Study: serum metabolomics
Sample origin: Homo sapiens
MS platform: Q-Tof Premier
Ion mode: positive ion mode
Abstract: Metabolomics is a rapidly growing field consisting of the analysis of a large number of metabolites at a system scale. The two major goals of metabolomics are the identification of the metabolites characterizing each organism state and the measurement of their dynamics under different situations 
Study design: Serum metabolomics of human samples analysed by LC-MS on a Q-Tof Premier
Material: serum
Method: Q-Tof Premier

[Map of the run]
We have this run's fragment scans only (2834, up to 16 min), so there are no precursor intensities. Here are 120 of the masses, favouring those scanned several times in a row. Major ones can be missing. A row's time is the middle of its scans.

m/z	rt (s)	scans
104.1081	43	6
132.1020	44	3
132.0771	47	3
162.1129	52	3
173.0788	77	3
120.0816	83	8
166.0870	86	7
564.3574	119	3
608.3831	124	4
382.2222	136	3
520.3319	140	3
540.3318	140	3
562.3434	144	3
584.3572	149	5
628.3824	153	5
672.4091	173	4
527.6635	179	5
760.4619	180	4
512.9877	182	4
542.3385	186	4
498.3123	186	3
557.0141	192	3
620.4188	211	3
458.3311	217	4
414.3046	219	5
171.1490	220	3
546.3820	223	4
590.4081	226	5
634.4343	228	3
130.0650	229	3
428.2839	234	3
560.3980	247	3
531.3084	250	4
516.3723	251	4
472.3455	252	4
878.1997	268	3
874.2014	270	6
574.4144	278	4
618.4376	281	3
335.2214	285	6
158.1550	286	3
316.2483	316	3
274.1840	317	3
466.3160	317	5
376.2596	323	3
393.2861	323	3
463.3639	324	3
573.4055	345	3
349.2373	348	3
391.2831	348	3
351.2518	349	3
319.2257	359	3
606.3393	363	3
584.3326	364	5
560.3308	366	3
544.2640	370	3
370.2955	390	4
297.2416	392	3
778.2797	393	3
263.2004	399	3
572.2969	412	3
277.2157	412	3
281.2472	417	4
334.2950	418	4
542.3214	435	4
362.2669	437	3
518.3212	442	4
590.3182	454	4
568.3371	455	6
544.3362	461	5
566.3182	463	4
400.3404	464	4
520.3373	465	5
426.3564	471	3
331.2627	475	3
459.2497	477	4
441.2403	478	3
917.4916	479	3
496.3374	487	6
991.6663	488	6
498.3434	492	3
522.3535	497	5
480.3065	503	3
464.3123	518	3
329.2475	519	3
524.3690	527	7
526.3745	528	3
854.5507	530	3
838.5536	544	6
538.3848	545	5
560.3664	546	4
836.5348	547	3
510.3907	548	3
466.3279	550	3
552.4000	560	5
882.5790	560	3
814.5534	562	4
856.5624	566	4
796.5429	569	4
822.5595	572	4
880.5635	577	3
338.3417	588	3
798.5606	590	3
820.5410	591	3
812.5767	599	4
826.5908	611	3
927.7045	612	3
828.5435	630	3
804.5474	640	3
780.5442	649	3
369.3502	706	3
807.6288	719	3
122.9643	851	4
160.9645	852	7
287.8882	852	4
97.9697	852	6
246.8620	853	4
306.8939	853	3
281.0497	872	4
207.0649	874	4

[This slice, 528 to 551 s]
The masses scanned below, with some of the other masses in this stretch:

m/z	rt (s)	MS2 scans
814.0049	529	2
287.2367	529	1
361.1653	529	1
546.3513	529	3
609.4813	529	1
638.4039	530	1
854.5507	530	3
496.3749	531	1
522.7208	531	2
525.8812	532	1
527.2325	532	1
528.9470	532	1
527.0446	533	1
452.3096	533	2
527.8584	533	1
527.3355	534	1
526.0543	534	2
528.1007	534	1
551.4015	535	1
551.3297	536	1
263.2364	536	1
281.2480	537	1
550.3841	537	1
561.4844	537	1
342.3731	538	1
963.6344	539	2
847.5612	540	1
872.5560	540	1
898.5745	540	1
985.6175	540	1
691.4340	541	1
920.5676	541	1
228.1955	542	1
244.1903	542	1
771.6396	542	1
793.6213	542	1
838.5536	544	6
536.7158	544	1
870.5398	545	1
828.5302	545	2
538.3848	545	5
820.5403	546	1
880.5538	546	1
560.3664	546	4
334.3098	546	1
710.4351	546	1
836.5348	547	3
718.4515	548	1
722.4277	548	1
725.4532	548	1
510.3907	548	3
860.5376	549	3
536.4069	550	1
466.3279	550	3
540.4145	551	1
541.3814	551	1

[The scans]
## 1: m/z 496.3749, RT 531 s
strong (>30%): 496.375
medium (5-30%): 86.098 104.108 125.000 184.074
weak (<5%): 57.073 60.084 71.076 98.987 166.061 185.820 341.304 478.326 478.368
A weak lead: LPC O-17:0, C25H54NO6P, [M+H]+. (p = 0.57).
Fragment ions: 86.098 C5H12N+ | 104.108 C5H14NO+ | 125.000 C2H6O4P+ | 184.074 C5H15NO4P+ | 341.304 C21H41O3+ | 496.375 C25H55NO6P+ (precursor)

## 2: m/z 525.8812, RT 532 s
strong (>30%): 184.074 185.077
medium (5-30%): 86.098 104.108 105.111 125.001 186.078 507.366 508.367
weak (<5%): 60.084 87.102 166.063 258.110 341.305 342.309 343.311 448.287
Small ions: 104.108 C5H14NO+, 86.098 C5H12N+. Often a marker: 104.108 (choline); isomers are possible.

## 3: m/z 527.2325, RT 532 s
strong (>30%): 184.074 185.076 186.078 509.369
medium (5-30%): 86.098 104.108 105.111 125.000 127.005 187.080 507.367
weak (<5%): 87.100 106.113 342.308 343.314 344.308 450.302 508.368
Small ions: 104.108 C5H14NO+, 86.098 C5H12N+. Often a marker: 104.108 (choline); isomers are possible.

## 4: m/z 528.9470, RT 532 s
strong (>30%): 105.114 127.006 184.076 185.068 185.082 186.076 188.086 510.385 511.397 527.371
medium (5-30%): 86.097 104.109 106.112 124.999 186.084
Small ions: 105.114 C3H13N4+, 104.109 C5H14NO+, 86.097 C5H12N+. Often a marker: 104.109 (choline); isomers are possible.

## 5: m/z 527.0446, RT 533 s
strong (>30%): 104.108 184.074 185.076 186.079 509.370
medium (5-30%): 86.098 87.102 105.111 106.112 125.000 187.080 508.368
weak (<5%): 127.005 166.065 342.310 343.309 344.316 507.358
Tentative formulas, best first: C16H21N2O14P2+, score 0.15. Small ions: 104.108 C5H14NO+, 86.098 C5H12N+. Often a marker: 104.108 (choline); isomers are possible.

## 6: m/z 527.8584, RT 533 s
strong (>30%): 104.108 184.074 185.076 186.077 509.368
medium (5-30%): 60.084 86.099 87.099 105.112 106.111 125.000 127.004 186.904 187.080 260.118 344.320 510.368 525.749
Small ions: 127.004 C5H3O4+, 104.108 C5H14NO+. Often a marker: 104.108 (choline); isomers are possible.

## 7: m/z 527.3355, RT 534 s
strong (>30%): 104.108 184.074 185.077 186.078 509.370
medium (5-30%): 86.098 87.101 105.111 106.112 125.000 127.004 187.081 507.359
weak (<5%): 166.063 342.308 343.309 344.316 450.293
Small ions: 104.108 C5H14NO+, 86.098 C5H12N+. Often a marker: 104.108 (choline); isomers are possible.

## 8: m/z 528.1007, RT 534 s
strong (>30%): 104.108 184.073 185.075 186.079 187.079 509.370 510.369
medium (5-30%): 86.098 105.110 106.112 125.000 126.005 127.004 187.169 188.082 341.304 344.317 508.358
Small ions: 127.004 C5H3O4+, 104.108 C5H14NO+, 86.098 C5H12N+. Often a marker: 104.108 (choline); isomers are possible.

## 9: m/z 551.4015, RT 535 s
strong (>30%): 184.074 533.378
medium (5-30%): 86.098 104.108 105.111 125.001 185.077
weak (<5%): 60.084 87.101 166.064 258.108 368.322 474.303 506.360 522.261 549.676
Small ions: 104.108 C5H14NO+, 86.098 C5H12N+. Often a marker: 104.108 (choline); isomers are possible.

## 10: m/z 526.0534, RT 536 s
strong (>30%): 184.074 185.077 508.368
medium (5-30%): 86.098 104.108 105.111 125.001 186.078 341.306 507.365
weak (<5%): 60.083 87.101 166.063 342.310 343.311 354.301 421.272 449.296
Small ions: 104.108 C5H14NO+, 86.098 C5H12N+. Often a marker: 104.108 (choline); isomers are possible.

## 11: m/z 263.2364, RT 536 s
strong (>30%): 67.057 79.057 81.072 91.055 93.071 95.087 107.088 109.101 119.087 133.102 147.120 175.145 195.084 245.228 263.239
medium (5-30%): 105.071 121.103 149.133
The ion is C18H31O+. (p = 1.00). Likely class: Fatty Acyls.
Fragment ions: 91.055 C7H7+ (loss of C11H24O) | 93.071 C7H9+ (loss of C11H22O) | 95.087 C7H11+ (loss of C11H20O) | 105.071 C8H9+ (loss of C10H22O) | 109.101 C8H13+ (loss of C10H18O) | 119.087 C9H11+ (loss of C9H20O) | 121.103 C9H13+ (loss of C9H18O) | 133.102 C10H13+ (loss of C8H18O) | 149.133 C11H17+ (loss of C7H14O) | 245.228 C18H29+ (loss of H2O) | 263.239 C18H31O+ (precursor)

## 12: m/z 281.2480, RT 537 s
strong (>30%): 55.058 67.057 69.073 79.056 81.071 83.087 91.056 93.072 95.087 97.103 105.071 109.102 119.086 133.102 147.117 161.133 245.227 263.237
The ion is C18H33O2+. (p = 1.00). Likely class: Fatty Acyls.
Fragment ions: 79.056 C6H7+ | 81.071 C6H9+ | 83.087 C6H11+ (loss of C12H22O2) | 91.056 C7H7+ | 95.087 C7H11+ (loss of C11H22O2) | 97.103 C7H13+ (loss of C11H20O2) | 105.071 C8H9+ | 109.102 C8H13+ (loss of C10H20O2) | 119.086 C9H11+ | 133.102 C10H13+ | 147.117 C11H15+ | 245.227 C18H29+ (loss of 2 H2O) | 263.237 C18H31O+ (loss of H2O)

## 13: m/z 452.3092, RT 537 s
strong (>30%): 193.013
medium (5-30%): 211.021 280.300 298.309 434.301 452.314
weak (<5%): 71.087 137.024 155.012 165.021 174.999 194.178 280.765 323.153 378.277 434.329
Tentative composition C22H47NO6P+. This scan alone may not settle the call.

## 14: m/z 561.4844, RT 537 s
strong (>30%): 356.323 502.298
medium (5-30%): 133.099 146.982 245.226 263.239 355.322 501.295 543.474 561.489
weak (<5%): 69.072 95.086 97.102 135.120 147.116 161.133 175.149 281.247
Tentative composition C36H65O4+.

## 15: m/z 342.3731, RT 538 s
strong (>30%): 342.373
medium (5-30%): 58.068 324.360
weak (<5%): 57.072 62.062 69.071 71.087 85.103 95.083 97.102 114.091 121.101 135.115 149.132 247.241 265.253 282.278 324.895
Small ions: 97.102 C7H13+, 69.071 C5H9+.

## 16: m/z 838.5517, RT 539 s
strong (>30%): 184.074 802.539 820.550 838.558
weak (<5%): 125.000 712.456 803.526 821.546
A weak lead: PC 38:6;O2, C46H80NO10P, [M+H]+. (p = 0.51).
Fragment ions: 184.074 C5H15NO4P+ | 802.539 C46H77NO8P+ (loss of 2 H2O) | 820.550 C46H79NO9P+ (loss of H2O) | 838.558 C46H81NO10P+ (precursor)

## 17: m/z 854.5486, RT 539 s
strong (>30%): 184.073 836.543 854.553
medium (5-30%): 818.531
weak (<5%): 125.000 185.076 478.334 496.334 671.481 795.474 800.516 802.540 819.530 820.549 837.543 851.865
Tentative composition C46H81NO11P+. (p = 0.58).
Fragment ions: 184.073 C5H15NO4P+ | 818.531 C46H77NO9P+ (loss of 2 H2O) | 836.543 C46H79NO10P+ (loss of H2O) | 854.553 C46H81NO11P+ (precursor)

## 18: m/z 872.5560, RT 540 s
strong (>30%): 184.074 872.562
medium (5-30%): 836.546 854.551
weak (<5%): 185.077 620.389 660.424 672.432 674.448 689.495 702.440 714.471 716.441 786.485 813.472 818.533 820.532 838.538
Mass differences fit H2O to 854.551, 2 H2O to 836.546.

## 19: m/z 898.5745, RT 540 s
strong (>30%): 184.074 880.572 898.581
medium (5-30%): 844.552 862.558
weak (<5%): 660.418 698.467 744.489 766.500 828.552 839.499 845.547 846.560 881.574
Tentative composition C48H85NO12P+. (p = 0.61).
Fragment ions: 184.074 C5H15NO4P+ | 844.552 C48H79NO9P+ (loss of 3 H2O) | 862.558 C48H81NO10P+ (loss of 2 H2O) | 880.572 C48H83NO11P+ (loss of H2O) | 898.581 C48H85NO12P+ (precursor)

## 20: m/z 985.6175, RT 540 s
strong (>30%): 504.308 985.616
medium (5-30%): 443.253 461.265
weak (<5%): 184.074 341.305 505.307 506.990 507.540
Tentative composition C46H96N2NaO14P2+. (p = 0.70)

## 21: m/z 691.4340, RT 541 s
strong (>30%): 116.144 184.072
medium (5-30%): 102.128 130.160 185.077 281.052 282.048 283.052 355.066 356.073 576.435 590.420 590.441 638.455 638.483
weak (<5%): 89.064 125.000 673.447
Small ions: 130.160 C8H20N+, 116.144 C7H18N+, 102.128 C6H16N+.

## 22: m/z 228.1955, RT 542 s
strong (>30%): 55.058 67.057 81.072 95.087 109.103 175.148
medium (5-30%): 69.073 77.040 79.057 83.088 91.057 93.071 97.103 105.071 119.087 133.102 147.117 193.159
Tentative composition C13H26NO2+. The call may need more than this one scan. Much of the strong signal is not assigned to this ion.

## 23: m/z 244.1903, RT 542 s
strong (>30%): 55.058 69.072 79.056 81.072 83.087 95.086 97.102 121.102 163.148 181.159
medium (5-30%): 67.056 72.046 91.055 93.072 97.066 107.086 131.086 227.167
The ion is C13H26NO3+. (p = 1.00).
Fragment ions: 81.072 C6H9+ (loss of C7H17NO3) | 83.087 C6H11+ (loss of C7H15NO3) | 91.055 C7H7+ | 95.086 C7H11+ (loss of C6H15NO3) | 97.066 C6H9O+ (loss of C7H17NO2) | 97.102 C7H13+ (loss of C6H13NO3) | 107.086 C8H11+ | 121.102 C9H13+ | 131.086 C10H11+ | 163.148 C12H19+ | 181.159 C12H21O+ (loss of CH5NO2) | 227.167 C13H23O3+ (loss of NH3)

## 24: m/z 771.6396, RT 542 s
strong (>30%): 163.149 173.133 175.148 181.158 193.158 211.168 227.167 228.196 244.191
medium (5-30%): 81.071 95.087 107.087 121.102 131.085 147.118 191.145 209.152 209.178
Small ions: 173.133 C13H17+, 163.149 C12H19+, 147.118 C11H15+, 121.102 C9H13+, 107.087 C8H11+, 95.087 C7H11+, 81.071 C6H9+.

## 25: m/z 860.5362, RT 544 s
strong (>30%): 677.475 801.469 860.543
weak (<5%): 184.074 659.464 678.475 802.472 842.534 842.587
Comes out with scan 16, and together they fit one molecule, C46H80NO10P, as [M+H]+ there and [M+Na]+ here. Probably PC 38:6;O2, C46H80NO10P, as [M+Na]+. (p = 0.74).
Fragment ions: 801.469 C43H71NaO10P+ (loss of C3H9N) | 860.543 C46H80NNaO10P+ (precursor)

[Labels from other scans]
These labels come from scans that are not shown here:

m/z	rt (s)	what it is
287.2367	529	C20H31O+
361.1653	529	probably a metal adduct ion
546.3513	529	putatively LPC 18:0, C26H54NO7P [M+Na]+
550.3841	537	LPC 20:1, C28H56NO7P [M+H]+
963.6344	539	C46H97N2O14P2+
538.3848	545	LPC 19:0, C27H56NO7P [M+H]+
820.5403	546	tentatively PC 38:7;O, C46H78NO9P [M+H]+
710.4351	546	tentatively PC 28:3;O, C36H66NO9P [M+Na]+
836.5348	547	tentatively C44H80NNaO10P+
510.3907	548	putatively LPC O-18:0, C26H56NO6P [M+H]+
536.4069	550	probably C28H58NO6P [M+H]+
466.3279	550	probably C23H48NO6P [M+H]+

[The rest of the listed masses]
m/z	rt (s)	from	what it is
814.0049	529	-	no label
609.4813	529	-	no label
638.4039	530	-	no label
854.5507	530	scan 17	tentatively C46H81NO11P+
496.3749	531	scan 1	tentatively LPC O-17:0, C25H54NO6P [M+H]+
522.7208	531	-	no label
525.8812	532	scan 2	no label
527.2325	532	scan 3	no label
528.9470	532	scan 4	no label
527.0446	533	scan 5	no label
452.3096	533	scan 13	tentatively C22H47NO6P+
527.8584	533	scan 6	no label
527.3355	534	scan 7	no label
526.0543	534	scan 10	no label
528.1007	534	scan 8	no label
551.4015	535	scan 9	no label
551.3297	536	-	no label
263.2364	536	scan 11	C18H31O+
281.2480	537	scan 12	C18H33O2+
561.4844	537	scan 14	tentatively C36H65O4+
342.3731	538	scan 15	no label
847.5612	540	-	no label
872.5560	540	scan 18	no label
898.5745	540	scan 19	tentatively C48H85NO12P+
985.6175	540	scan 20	tentatively C46H96N2NaO14P2+
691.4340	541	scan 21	no label
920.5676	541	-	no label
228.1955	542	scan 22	tentatively C13H26NO2+ (the spectrum may be mixed)
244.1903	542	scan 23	C13H26NO3+
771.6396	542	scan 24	no label
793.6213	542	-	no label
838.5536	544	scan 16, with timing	probably [M+H]+ of the molecule that gives 860.5376 (likely PC 38:6;O2)
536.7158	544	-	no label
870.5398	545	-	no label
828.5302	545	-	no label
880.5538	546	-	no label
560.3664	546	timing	probably [M+Na]+ of the molecule that gives 538.3848 (LPC 19:0)
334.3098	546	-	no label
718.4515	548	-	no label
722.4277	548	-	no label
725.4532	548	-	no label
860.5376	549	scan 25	likely PC 38:6;O2, C46H80NO10P [M+Na]+
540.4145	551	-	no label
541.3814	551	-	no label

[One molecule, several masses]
- At 545 s, 2 masses probably come from one molecule, LPC 19:0 (C27H56NO7P): 538.3848 [M+H]+ and 560.3664 [M+Na]+.
- At 549 s, 2 masses probably come from one molecule, likely PC 38:6;O2 (C46H80NO10P): 860.5376 [M+Na]+ and 838.5536 [M+H]+.